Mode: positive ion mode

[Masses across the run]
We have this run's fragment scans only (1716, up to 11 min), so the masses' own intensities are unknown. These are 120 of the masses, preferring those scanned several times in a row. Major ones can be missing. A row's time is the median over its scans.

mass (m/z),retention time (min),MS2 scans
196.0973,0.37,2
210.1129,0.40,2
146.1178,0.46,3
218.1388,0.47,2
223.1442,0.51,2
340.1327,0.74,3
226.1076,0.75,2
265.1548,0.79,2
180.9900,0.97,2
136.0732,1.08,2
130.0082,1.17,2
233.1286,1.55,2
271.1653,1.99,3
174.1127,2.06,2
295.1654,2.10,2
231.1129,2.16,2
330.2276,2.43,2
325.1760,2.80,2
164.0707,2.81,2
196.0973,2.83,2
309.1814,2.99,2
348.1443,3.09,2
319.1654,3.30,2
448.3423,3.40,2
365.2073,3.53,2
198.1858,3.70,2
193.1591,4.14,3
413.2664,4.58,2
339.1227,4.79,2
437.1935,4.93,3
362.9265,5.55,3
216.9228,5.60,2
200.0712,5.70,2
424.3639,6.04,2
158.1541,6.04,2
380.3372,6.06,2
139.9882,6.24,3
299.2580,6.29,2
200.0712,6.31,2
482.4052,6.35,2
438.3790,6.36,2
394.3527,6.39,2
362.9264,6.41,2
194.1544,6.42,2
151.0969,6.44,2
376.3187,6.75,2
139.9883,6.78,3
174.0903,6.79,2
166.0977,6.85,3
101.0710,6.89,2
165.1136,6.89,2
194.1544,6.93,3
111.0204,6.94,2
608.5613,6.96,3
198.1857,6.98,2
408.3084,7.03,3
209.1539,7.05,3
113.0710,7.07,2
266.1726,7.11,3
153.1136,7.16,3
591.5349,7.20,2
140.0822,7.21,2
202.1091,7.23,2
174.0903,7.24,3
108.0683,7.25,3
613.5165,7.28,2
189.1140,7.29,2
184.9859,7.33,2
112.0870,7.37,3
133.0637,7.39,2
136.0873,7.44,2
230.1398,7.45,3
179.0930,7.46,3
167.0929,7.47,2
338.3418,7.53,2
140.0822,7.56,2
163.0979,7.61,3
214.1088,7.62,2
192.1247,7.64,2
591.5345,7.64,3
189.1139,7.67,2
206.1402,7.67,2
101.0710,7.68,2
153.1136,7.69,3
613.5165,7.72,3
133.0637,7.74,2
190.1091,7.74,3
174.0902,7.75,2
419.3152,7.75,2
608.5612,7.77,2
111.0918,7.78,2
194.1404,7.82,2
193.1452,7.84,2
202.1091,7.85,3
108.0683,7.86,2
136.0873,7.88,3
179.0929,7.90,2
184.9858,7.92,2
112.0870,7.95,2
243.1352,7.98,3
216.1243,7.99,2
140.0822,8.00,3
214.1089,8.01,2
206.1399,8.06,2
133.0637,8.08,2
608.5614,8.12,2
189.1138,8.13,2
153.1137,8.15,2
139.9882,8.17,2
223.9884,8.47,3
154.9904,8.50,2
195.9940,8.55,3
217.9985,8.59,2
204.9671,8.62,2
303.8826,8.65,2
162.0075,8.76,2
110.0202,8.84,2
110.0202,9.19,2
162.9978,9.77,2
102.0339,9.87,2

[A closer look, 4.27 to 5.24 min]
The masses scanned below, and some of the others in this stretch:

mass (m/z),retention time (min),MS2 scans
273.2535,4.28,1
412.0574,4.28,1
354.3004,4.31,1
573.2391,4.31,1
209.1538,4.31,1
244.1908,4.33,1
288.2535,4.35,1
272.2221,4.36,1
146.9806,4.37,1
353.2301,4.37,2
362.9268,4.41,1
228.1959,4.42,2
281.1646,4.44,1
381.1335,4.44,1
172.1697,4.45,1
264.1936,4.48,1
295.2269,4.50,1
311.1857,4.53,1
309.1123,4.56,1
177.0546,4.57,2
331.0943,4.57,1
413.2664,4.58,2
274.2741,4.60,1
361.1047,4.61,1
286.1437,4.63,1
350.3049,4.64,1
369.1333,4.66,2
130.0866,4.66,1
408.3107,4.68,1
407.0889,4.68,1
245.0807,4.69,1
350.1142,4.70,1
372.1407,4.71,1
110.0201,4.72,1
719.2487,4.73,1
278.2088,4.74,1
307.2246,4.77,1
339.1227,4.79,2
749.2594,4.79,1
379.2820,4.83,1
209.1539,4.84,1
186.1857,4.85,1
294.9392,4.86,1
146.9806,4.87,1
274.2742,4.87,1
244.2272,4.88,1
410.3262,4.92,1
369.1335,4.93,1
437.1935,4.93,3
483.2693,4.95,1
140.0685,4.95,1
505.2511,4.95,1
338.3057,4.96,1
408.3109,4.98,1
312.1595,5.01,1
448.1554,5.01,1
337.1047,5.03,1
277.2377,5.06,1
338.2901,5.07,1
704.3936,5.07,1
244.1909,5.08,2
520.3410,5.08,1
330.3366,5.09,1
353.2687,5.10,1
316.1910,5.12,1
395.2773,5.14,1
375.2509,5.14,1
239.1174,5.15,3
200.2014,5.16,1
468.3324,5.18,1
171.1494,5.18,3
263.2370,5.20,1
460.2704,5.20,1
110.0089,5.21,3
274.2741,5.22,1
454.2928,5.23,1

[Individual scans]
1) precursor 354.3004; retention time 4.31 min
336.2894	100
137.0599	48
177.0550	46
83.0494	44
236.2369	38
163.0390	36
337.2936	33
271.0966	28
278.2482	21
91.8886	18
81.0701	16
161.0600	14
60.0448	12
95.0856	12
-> Likely the lipid Cer 21:2;O2 (C21H39NO3, [M+H]+).
Assigned peaks:
  60.0448: C2H6NO+
  81.0701: C6H9+
  83.0494: C5H7O+
  95.0856: C7H11+
  137.0599: C8H9O2+
  236.2369: C16H30N+ loss of C5H10O3
  278.2482: C18H32NO+ loss of C3H8O2
  336.2894: C21H38NO2+ loss of H2O

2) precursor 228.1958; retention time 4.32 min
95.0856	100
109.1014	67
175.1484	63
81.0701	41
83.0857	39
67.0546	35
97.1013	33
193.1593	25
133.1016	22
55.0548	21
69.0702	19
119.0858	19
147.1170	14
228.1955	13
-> Composition C13H26NO2+; not identified further. Likely class: Fatty Acyls.
Assigned peaks:
  55.0548: C4H7+ loss of C9H19NO2
  67.0546: C5H7+ loss of C8H19NO2
  69.0702: C5H9+ loss of C8H17NO2
  81.0701: C6H9+ loss of C7H17NO2
  83.0857: C6H11+ loss of C7H15NO2
  95.0856: C7H11+ loss of C6H15NO2
  97.1013: C7H13+ loss of C6H13NO2
  109.1014: C8H13+ loss of C5H13NO2
  119.0858: C9H11+
  133.1016: C10H13+
  147.1170: C11H15+
  175.1484: C13H19+ loss of 2 H2O + NH3
  193.1593: C13H21O+ loss of H2O + NH3
  228.1955: C13H26NO2+ (precursor)

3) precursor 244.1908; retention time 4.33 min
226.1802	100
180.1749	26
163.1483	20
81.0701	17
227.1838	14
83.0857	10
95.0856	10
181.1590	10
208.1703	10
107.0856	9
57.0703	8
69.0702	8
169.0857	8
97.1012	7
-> Likely formula C13H25NO3 ([M+H]+, ion C13H26NO3+). Likely class: Fatty Acyls.
Assigned peaks:
  57.0703: C4H9+ loss of C9H17NO3
  69.0702: C5H9+ loss of C8H17NO3
  81.0701: C6H9+ loss of C7H17NO3
  83.0857: C6H11+ loss of C7H15NO3
  95.0856: C7H11+ loss of C6H15NO3
  97.1012: C7H13+ loss of C6H13NO3
  107.0856: C8H11+
  163.1483: C12H19+
  180.1749: C12H22N+ loss of CH2O2 + H2O
  181.1590: C12H21O+ loss of CH5NO2
  208.1703: C13H22NO+ loss of 2 H2O
  226.1802: C13H24NO2+ loss of H2O
Ranked candidates for C13H25NO3 [M+H]+:
  13-amino-13-oxotridecanoic acid, NC(=O)CCCCCCCCCCCC(=O)O (in silico) 0.21
  something else 0.79

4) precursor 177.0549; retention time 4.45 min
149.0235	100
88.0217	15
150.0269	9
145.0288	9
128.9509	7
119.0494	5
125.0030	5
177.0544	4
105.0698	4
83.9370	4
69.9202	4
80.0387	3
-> Composition C10H9O3+; not identified further. Possibly formed in the source.
Assigned peaks:
  105.0698: C8H9+ loss of C2O3
  119.0494: C8H7O+ loss of C2H2O2
  145.0288: C9H5O2+ loss of CH4O
  149.0235: C8H5O3+ loss of C2H4
  177.0544: C10H9O3+ (precursor)

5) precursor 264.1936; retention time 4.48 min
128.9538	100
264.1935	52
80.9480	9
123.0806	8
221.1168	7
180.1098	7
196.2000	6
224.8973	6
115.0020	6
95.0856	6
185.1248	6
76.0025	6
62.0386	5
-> Likely inorganic or metal-containing ion. This scan alone may not settle the call.

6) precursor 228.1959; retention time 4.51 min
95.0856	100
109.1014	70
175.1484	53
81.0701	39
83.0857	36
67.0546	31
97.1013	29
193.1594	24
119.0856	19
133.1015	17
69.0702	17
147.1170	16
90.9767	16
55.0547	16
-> Composition C13H26NO2+; not identified further. Likely class: Fatty Acyls.
Assigned peaks:
  55.0547: C4H7+ loss of C9H19NO2
  67.0546: C5H7+ loss of C8H19NO2
  69.0702: C5H9+ loss of C8H17NO2
  81.0701: C6H9+ loss of C7H17NO2
  83.0857: C6H11+ loss of C7H15NO2
  95.0856: C7H11+ loss of C6H15NO2
  97.1013: C7H13+ loss of C6H13NO2
  109.1014: C8H13+ loss of C5H13NO2
  119.0856: C9H11+
  133.1015: C10H13+
  147.1170: C11H15+
  175.1484: C13H19+ loss of 2 H2O + NH3
  193.1594: C13H21O+ loss of H2O + NH3

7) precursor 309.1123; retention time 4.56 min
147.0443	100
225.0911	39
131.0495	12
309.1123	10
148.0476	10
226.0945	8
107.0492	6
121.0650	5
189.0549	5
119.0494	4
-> Bisdemethoxycurcumin, C19H16O4, [M+H]+, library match (level 2). SMILES O=C(C=Cc1ccc(O)cc1)CC(=O)C=Cc1ccc(O)cc1 The spectrum does not separate it from 5-hydroxy-1,7-bis(4-hydroxyphenyl)hepta-1,4,6-trien-3-one (O=C(C=Cc1ccc(O)cc1)C=C(O)C=Cc1ccc(O)cc1). (Phenylpropanoids and polyketides / Diarylheptanoids).
Assigned peaks:
  107.0492: C7H7O+
  119.0494: C8H7O+ loss of C11H10O3
  121.0650: C8H9O+ loss of C11H8O3
  131.0495: C9H7O+ loss of C10H10O3
  147.0443: C9H7O2+ loss of C10H10O2
  189.0549: C11H9O3+ loss of C8H8O
  225.0911: C15H13O2+ loss of C4H4O2
  309.1123: C19H17O4+ (precursor)

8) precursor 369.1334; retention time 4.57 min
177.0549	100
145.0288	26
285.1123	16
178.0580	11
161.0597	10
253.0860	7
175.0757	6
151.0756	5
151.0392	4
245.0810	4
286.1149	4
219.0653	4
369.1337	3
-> C21H20O6, seen as [M+H]+. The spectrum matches curcumin, COc1cc(C=CC(=O)CC(=O)C=Cc2ccc(O)c(OC)c2)ccc1O (MSI level 2). Ambiguous: COc1cc(C=CC(=O)C=C(O)C=Cc2ccc(O)c(OC)c2)ccc1O fits too.
Assigned peaks:
  145.0288: C9H5O2+
  151.0392: C8H7O3+
  151.0756: C9H11O2+
  161.0597: C10H9O2+
  175.0757: C11H11O2+ loss of C10H10O4
  177.0549: C10H9O3+ loss of C11H12O3
  219.0653: C12H11O4+ loss of C9H10O2
  245.0810: C14H13O4+ loss of C7H8O2
  253.0860: C16H13O3+ loss of C5H8O3
  285.1123: C17H17O4+ loss of C4H4O2
  369.1337: C21H21O6+ (precursor)

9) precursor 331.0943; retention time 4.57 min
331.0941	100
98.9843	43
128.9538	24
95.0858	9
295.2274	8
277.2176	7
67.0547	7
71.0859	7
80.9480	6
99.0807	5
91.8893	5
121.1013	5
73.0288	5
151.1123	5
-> Appears at about the same time as scan 7, and the two masses fit one molecule, C19H16O4, as [M+H]+ there and [M+Na]+ here. So this ion is probably C19H16NaO4+.

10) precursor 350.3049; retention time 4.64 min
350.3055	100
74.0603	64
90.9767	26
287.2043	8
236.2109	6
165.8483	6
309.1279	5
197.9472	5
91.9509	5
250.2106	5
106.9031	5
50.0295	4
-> Best ion formula, uncertain: C22H40NO2+. This scan alone may not settle the call.
Assigned peaks:
  74.0603: C3H8NO+
  350.3055: C22H40NO2+ (precursor)

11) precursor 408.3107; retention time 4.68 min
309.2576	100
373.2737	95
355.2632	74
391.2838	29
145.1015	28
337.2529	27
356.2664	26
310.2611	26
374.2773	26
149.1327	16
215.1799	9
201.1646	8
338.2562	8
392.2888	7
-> C24H38O4, [M+NH4]+: 12-Ketolithocholic acid or an isomer (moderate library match). CC(CCC(=O)O)C1CCC2C3CCC4CC(O)CCC4(C)C3CC(=O)C12C. Belongs to Lipids and lipid-like molecules > Steroids and steroid derivatives.
Assigned peaks:
  309.2576: C23H33+
  337.2529: C24H33O+
  355.2632: C24H35O2+ loss of 2 H2O + NH3
  373.2737: C24H37O3+ loss of H2O + NH3
  391.2838: C24H39O4+ loss of NH3

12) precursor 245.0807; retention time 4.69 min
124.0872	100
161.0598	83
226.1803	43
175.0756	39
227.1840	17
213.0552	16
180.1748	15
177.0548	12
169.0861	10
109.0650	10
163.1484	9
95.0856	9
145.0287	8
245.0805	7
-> Composition C14H13O4+; not identified further. This scan alone may not settle the call.

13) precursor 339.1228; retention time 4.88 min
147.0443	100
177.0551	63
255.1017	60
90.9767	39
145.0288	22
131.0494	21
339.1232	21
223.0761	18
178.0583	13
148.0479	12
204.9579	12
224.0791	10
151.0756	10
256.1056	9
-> Tentative: Demethoxycurcumin (C20H18O5, [M+H]+), COc1cc(C=CC(=O)CC(=O)C=Cc2ccc(O)cc2)ccc1O, or a close isomer.
Assigned peaks:
  131.0494: C9H7O+
  145.0288: C9H5O2+ loss of C11H14O3
  147.0443: C9H7O2+ loss of C11H12O3
  151.0756: C9H11O2+ loss of C11H8O3
  177.0551: C10H9O3+ loss of C10H10O2
  223.0761: C15H11O2+ loss of C5H8O3
  255.1017: C16H15O3+ loss of C4H4O2
  339.1232: C20H19O5+ (precursor)

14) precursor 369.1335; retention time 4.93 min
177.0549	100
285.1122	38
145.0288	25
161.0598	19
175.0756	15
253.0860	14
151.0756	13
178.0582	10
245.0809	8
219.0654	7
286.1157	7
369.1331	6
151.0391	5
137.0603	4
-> [M+H]+, C21H20O6, COc1cc(C=CC(=O)CC(=O)C=Cc2ccc(O)c(OC)c2)ccc1O, curcumin [level 2] The spectrum does not separate it from COc1cc(C=CC(=O)C=C(O)C=Cc2ccc(O)c(OC)c2)ccc1O. Class: Phenylpropanoids and polyketides / Diarylheptanoids.
Assigned peaks:
  137.0603: C8H9O2+
  145.0288: C9H5O2+
  151.0391: C8H7O3+
  151.0756: C9H11O2+
  161.0598: C10H9O2+
  175.0756: C11H11O2+ loss of C10H10O4
  177.0549: C10H9O3+ loss of C11H12O3
  219.0654: C12H11O4+ loss of C9H10O2
  245.0809: C14H13O4+ loss of C7H8O2
  253.0860: C16H13O3+ loss of C5H8O3
  285.1122: C17H17O4+ loss of C4H4O2
  369.1331: C21H21O6+ (precursor)

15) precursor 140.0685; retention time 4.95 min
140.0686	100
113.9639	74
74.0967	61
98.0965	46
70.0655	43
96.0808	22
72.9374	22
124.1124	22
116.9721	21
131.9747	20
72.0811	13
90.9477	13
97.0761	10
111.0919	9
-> Fragments with one fitting formula: 72.0811 C4H10N+, 70.0655 C4H8N+. Often a marker: 70.0655 (proline immonium); isomers are possible. Formula: undetermined. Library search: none.

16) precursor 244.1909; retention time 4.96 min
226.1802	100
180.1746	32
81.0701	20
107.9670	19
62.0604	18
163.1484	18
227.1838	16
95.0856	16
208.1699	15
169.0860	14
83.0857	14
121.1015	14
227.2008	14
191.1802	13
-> Likely formula C13H25NO3 ([M+H]+, ion C13H26NO3+). Likely class: Fatty Acyls.
Assigned peaks:
  62.0604: C2H8NO+ loss of C11H18O2
  81.0701: C6H9+ loss of C7H17NO3
  83.0857: C6H11+ loss of C7H15NO3
  95.0856: C7H11+ loss of C6H15NO3
  121.1015: C9H13+
  163.1484: C12H19+
  180.1746: C12H22N+ loss of CH2O2 + H2O
  208.1699: C13H22NO+ loss of 2 H2O
  226.1802: C13H24NO2+ loss of H2O
Ranked candidates for C13H25NO3 [M+H]+:
  13-amino-13-oxotridecanoic acid, NC(=O)CCCCCCCCCCCC(=O)O (in silico) 0.13
  N-Undecanoylglycine, CCCCCCCCCCC(=O)NCC(=O)O 0.05
  something else 0.82

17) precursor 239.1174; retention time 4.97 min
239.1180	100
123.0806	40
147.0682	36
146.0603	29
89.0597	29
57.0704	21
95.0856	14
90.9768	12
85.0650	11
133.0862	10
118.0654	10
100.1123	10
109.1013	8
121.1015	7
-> Best ion formula, uncertain: C15H15N2O+. This scan alone may not settle the call.
Assigned peaks:
  57.0704: C4H9+ loss of C11H6N2O
  85.0650: C5H9O+ loss of C10H6N2
  95.0856: C7H11+ loss of C8H4N2O
  118.0654: C8H8N+ loss of C7H7NO
  123.0806: C8H11O+ loss of C7H4N2
  146.0603: C9H8NO+ loss of C6H7N
  147.0682: C9H9NO+•
  239.1180: C15H15N2O+ (precursor)

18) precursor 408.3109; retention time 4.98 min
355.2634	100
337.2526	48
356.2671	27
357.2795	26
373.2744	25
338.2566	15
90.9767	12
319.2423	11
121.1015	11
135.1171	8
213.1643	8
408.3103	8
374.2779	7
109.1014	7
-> Tentatively 7alpha-hydroxy-3-oxo-5beta-cholan-24-oate, CC(CCC(=O)O)C1CCC2C3C(O)CC4CC(=O)CCC4(C)C3CCC12C or a related isomer (C24H38O4, [M+NH4]+). Likely class: Steroids and steroid derivatives.
Assigned peaks:
  109.1014: C8H13+
  121.1015: C9H13+
  135.1171: C10H15+
  213.1643: C16H21+
  319.2423: C24H31+
  337.2526: C24H33O+
  355.2634: C24H35O2+ loss of 2 H2O + NH3
  373.2744: C24H37O3+ loss of H2O + NH3
  408.3103: C24H42NO4+ (precursor)
Ranked candidates for C24H38O4 [M+NH4]+:
  7alpha-hydroxy-3-oxo-5beta-cholan-24-oate, CC(CCC(=O)O)C1CCC2C3C(O)CC4CC(=O)CCC4(C)C3CCC12C 0.41
  12alpha-hydroxy-3-oxo-5beta-cholan-24-oate, CC(CCC(=O)O)C1CCC2C3CCC4CC(=O)CCC4(C)C3CC(O)C12C 0.24
  3beta-Hydroxy-11-oxo-5beta-cholan-24-oic Acid, CC(CCC(=O)O)C1CCC2C3CCC4CC(O)CCC4(C)C3C(=O)CC12C 0.06
  CC(CCC(=O)O)C1CCC2C3CC(=O)C4CC(O)CCC4(C)C3CCC12C 0.05
  something else 0.24

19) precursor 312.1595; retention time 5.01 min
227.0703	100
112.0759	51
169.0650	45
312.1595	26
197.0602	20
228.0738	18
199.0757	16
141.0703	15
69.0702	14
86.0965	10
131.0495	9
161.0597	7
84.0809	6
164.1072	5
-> [M+H]+ of C19H21NO3, probably Piperettine, O=C(C=CC=CC=Cc1ccc2c(c1)OCO2)N1CCCCC1.
Assigned peaks:
  69.0702: C5H9+
  84.0809: C5H10N+ tetrahydropyridinium (piperidine type)
  86.0965: C5H12N+ (piece *N1CCCCC1)
  112.0759: C6H10NO+ (piece *C(=O)N1CCCCC1)
  131.0495: C9H7O+ loss of C10H15NO2
  141.0703: C11H9+ loss of C8H13NO3
  161.0597: C10H9O2+ loss of C9H13NO
  164.1072: C10H14NO+ (piece *C=CC=CC(=O)N1CCCCC1)
  169.0650: C12H9O+ loss of C7H13NO2
  197.0602: C13H9O2+ loss of C6H13NO
  199.0757: C13H11O2+ (piece *C=CC=CC=Cc1ccc2c(c1)OCO2)
  227.0703: C14H11O3+ (piece *C(=O)C=CC=CC=Cc1ccc2c(c1)OCO2)
  312.1595: C19H22NO3+ (precursor)
Ranked candidates for C19H21NO3 [M+H]+:
  Piperettine, O=C(C=CC=CC=Cc1ccc2c(c1)OCO2)N1CCCCC1 0.72
  something else 0.28

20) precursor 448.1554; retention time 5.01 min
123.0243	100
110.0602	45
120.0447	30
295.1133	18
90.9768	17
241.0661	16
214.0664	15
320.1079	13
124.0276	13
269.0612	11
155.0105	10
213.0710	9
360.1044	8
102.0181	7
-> Best ion formula, uncertain: C26H23FNO5+.
Assigned peaks:
  102.0181: C3H4NO3+
  110.0602: C6H8NO+
  123.0243: C7H4FO+
  269.0612: C16H10FO3+ loss of C10H13NO2
  295.1133: C19H16FO2+ loss of C7H7NO3
  360.1044: C22H15FNO3+ loss of C4H8O2

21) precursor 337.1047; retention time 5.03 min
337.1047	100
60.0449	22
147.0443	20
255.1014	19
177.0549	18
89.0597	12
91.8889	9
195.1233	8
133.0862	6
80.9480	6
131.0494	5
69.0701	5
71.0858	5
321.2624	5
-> Composition C18H18NaO5+; not identified further. This ion alone may not settle the call.
Assigned peaks:
  69.0701: C5H9+
  71.0858: C5H11+
  131.0494: C9H7O+
  147.0443: C9H7O2+ loss of C9H11NaO3
  177.0549: C10H9O3+ loss of C8H9NaO2
  255.1014: C16H15O3+ loss of C2H3NaO2
  337.1047: C18H18NaO5+ (precursor)

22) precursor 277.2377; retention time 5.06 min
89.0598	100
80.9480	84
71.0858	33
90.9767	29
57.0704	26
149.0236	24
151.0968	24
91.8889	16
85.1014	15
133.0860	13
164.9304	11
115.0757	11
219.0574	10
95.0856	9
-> [M+H]+ of C15H32O4; best candidate, uncertain: 2-[2-(2-nonoxyethoxy)ethoxy]ethanol, CCCCCCCCCOCCOCCOCCO. Likely class: Organooxygen compounds.
Assigned peaks:
  57.0704: C4H9+
  71.0858: C5H11+
  85.1014: C6H13+ loss of C9H20O4
  95.0856: C7H11+
  115.0757: C6H11O2+
  151.0968: C6H15O4+ loss of C9H18
Ranked candidates for C15H32O4 [M+H]+:
  2-[2-(2-nonoxyethoxy)ethoxy]ethanol, CCCCCCCCCOCCOCCOCCO 0.68
  something else 0.32

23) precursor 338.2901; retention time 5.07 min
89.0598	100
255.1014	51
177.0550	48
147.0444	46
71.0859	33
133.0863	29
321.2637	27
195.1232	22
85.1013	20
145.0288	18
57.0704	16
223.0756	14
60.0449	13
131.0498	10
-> [M+NH4]+ of C17H36O5; best candidate, uncertain: 2-[2-[2-(2-nonoxyethoxy)ethoxy]ethoxy]ethanol, CCCCCCCCCOCCOCCOCCOCCO. Likely class: Organooxygen compounds.
Assigned peaks:
  57.0704: C4H9+
  71.0859: C5H11+
  85.1013: C6H13+
  195.1232: C8H19O5+ loss of C9H21N
  321.2637: C17H37O5+ loss of NH3
Ranked candidates for C17H36O5 [M+NH4]+:
  2-[2-[2-(2-nonoxyethoxy)ethoxy]ethoxy]ethanol, CCCCCCCCCOCCOCCOCCOCCO 0.66
  something else 0.34

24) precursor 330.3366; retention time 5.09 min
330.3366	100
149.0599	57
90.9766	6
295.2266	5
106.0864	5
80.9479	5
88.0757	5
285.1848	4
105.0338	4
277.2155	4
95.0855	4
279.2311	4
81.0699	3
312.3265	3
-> Likely formula C20H40O2 ([M+NH4]+, ion C20H44NO2+).

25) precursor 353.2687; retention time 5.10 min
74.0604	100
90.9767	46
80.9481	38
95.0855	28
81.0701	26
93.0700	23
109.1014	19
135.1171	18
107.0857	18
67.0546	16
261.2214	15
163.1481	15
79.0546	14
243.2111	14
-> Composition C21H37O4+; not identified further.
Assigned peaks:
  67.0546: C5H7+
  79.0546: C6H7+
  81.0701: C6H9+
  93.0700: C7H9+
  95.0855: C7H11+
  107.0857: C8H11+
  109.1014: C8H13+
  135.1171: C10H15+
  163.1481: C12H19+ loss of C9H18O4
  243.2111: C18H27+
  261.2214: C18H29O+ loss of C3H8O3

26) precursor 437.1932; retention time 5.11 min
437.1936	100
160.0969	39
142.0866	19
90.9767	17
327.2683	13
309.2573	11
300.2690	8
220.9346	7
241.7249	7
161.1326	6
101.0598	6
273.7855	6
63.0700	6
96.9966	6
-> Best ion formula, uncertain: C24H30NaO6+. This scan alone may not settle the call.

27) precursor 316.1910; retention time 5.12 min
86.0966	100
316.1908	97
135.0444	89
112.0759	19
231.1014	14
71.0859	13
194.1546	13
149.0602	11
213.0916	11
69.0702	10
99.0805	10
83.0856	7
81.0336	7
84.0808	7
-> [M+H]+ of C19H25NO3, probably piperettine, O=C(CCCCC=Cc1ccc2c(c1)OCO2)N1CCCCC1. Likely class: Benzodioxoles.
Assigned peaks:
  69.0702: C5H9+
  71.0859: C5H11+
  81.0336: C5H5O+
  83.0856: C6H11+
  84.0808: C5H10N+ tetrahydropyridinium (piperidine type)
  86.0966: C5H12N+ (piece *N1CCCCC1)
  99.0805: C6H11O+
  112.0759: C6H10NO+ (piece *C(=O)N1CCCCC1)
  135.0444: C8H7O2+ loss of C11H19NO
  149.0602: C9H9O2+ (piece *C=Cc1ccc2c(c1)OCO2)
  194.1546: C12H20NO+ (piece *C=CCCCCC(=O)N1CCCCC1)
  213.0916: C14H13O2+ loss of C5H13NO
  231.1014: C14H15O3+ (piece *C(=O)CCCCC=Cc1ccc2c(c1)OCO2)
  316.1908: C19H26NO3+ (precursor)
Ranked candidates for C19H25NO3 [M+H]+:
  piperettine, O=C(CCCCC=Cc1ccc2c(c1)OCO2)N1CCCCC1 0.77
  something else 0.23

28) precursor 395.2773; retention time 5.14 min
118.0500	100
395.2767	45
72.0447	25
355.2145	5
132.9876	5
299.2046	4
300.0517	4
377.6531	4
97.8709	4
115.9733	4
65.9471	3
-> Best ion formula, uncertain: C21H40NaO5+. This ion alone may not settle the call. Much of the strong signal is not assigned to this ion.

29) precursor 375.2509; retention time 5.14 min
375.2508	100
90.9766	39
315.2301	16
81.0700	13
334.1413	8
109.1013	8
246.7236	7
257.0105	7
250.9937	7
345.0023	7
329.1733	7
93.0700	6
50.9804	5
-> Composition C21H36NaO4+; not identified further. This scan alone may not settle the call.

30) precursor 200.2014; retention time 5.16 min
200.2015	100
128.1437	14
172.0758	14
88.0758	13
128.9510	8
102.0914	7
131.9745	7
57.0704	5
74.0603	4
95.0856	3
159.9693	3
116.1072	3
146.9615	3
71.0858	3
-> Best ion formula, uncertain: C12H26NO+.

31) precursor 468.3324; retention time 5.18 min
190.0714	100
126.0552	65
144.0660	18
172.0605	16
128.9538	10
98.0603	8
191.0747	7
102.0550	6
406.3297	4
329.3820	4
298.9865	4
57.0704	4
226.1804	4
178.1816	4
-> Best ion formula, uncertain: C26H46NO6+. This ion alone may not settle the call.
Assigned peaks:
  98.0603: C5H8NO+
  102.0550: C4H8NO2+
  126.0552: C6H8NO2+
  144.0660: C6H10NO3+
  172.0605: C7H10NO4+
  190.0714: C7H12NO5+

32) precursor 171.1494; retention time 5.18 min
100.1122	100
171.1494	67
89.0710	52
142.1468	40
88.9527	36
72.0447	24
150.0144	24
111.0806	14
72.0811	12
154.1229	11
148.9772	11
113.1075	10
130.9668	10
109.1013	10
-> Likely formula C9H18N2O ([M+H]+, ion C9H19N2O+).
Assigned peaks:
  72.0447: C3H6NO+ loss of C6H13N
  72.0811: C4H10N+ loss of C5H9NO
  89.0710: C3H9N2O+ loss of C6H10
  100.1122: C6H14N+ loss of C3H5NO
  109.1013: C8H13+ loss of CH6N2O
  111.0806: C7H11O+ loss of C2H8N2
  113.1075: C6H13N2+ loss of C3H6O
  154.1229: C9H16NO+ loss of NH3
  171.1494: C9H19N2O+ (precursor)

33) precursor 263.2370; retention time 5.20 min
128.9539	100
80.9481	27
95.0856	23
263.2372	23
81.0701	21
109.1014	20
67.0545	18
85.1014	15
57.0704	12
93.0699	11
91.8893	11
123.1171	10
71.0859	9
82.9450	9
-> Best ion formula, uncertain: C18H31O+.

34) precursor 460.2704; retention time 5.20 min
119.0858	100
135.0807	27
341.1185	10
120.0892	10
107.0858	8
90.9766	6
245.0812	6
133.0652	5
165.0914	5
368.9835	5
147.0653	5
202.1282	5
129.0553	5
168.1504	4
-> Best ion formula, uncertain: C26H38NO6+. This scan alone may not settle the call.
Assigned peaks:
  107.0858: C8H11+
  119.0858: C9H11+
  129.0553: C6H9O3+
  133.0652: C9H9O+
  135.0807: C9H11O+
  147.0653: C6H11O4+
  165.0914: C10H13O2+
  245.0812: C14H13O4+

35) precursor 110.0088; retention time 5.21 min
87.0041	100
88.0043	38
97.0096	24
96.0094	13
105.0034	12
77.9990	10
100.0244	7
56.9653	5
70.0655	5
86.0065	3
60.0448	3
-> Likely magnesium adduct ion: MgC3H4NO2+.

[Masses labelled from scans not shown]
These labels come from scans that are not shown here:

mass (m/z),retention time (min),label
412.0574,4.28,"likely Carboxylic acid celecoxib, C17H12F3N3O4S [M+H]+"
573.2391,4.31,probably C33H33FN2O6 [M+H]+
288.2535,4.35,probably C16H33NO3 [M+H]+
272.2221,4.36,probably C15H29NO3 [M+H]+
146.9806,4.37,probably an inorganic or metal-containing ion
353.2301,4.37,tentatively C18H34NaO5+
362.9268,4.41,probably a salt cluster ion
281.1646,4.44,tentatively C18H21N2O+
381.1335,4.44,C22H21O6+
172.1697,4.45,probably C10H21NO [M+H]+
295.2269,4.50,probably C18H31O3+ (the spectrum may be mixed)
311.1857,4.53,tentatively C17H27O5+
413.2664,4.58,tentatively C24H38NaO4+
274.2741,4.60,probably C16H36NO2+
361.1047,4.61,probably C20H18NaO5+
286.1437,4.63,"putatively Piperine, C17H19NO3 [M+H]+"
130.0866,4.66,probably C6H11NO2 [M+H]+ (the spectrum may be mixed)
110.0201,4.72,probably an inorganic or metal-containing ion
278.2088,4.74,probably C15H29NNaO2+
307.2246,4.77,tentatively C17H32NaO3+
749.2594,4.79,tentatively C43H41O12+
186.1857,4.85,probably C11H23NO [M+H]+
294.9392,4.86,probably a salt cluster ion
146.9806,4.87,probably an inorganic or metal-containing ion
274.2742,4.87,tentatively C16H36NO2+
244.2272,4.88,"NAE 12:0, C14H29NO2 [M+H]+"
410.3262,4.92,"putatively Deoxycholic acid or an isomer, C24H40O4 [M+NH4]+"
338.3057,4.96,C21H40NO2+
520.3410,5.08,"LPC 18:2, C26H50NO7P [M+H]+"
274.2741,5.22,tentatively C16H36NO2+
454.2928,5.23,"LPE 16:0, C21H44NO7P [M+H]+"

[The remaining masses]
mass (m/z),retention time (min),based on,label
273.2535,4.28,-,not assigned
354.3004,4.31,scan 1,"likely Cer 21:2;O2, C21H39NO3 [M+H]+"
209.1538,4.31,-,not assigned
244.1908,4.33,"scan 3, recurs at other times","probably C13H25NO3 [M+H]+ (perhaps background, or a peak's tail)"
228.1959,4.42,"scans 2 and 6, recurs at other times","C13H26NO2+ (perhaps background, or a peak's tail)"
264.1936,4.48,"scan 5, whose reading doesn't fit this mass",not assigned
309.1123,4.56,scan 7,"putatively Bisdemethoxycurcumin or an isomer, C19H16O4 [M+H]+"
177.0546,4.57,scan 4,probably C10H9O3+
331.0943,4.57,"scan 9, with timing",probably [M+Na]+ of the molecule that gives 309.1123 (putatively Bisdemethoxycurcumin or an isomer)
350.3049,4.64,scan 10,tentatively C22H40NO2+
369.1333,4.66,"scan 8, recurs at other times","putatively curcumin or an isomer, C21H20O6 [M+H]+ (perhaps background, or a peak's tail)"
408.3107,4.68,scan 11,"tentatively 12-Ketolithocholic acid or an isomer, C24H38O4 [M+NH4]+"
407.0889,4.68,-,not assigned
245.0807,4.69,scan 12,probably C14H13O4+
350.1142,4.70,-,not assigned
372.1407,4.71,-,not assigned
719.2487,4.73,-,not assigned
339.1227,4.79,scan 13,"tentatively Demethoxycurcumin or an isomer, C20H18O5 [M+H]+"
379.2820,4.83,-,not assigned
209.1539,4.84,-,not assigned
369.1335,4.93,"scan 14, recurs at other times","putatively curcumin or an isomer, C21H20O6 [M+H]+ (perhaps background, or a peak's tail)"
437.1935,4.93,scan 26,tentatively C24H30NaO6+
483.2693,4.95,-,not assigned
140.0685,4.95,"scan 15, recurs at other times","not assigned (perhaps background, or a peak's tail)"
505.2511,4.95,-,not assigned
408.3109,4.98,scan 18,"tentatively 7alpha-hydroxy-3-oxo-5beta-cholan-24-oate or an isomer, C24H38O4 [M+NH4]+"
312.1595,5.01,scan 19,"likely Piperettine, C19H21NO3 [M+H]+"
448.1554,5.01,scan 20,tentatively C26H23FNO5+
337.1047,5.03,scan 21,probably C18H18NaO5+
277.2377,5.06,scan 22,"tentatively 2-[2-(2-nonoxyethoxy)ethoxy]ethanol, C15H32O4 [M+H]+, usually a lab contaminant"
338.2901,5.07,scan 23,"tentatively 2-[2-[2-(2-nonoxyethoxy)ethoxy]ethoxy]ethanol, C17H36O5 [M+NH4]+, usually a lab contaminant"
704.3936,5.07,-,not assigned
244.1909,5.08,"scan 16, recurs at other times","probably C13H25NO3 [M+H]+ (perhaps background, or a peak's tail)"
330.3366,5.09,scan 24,probably C20H40O2 [M+NH4]+
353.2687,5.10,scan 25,C21H37O4+
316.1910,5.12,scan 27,"likely piperettine, C19H25NO3 [M+H]+"
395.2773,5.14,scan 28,tentatively C21H40NaO5+ (the spectrum may be mixed)
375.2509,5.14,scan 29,probably C21H36NaO4+
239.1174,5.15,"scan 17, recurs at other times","tentatively C15H15N2O+ (perhaps background, or a peak's tail)"
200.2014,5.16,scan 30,tentatively C12H26NO+
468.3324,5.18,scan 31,tentatively C26H46NO6+
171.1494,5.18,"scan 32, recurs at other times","probably C9H18N2O [M+H]+ (perhaps background, or a peak's tail)"
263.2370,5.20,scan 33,tentatively C18H31O+
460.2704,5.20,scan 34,tentatively C26H38NO6+
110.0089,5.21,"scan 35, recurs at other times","probably a magnesium adduct ion (perhaps background, or a peak's tail)"

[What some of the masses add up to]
- At 4.56 min, 2 masses probably come from one molecule, putatively Bisdemethoxycurcumin or an isomer (C19H16O4): 309.1123 [M+H]+ and 331.0943 [M+Na]+.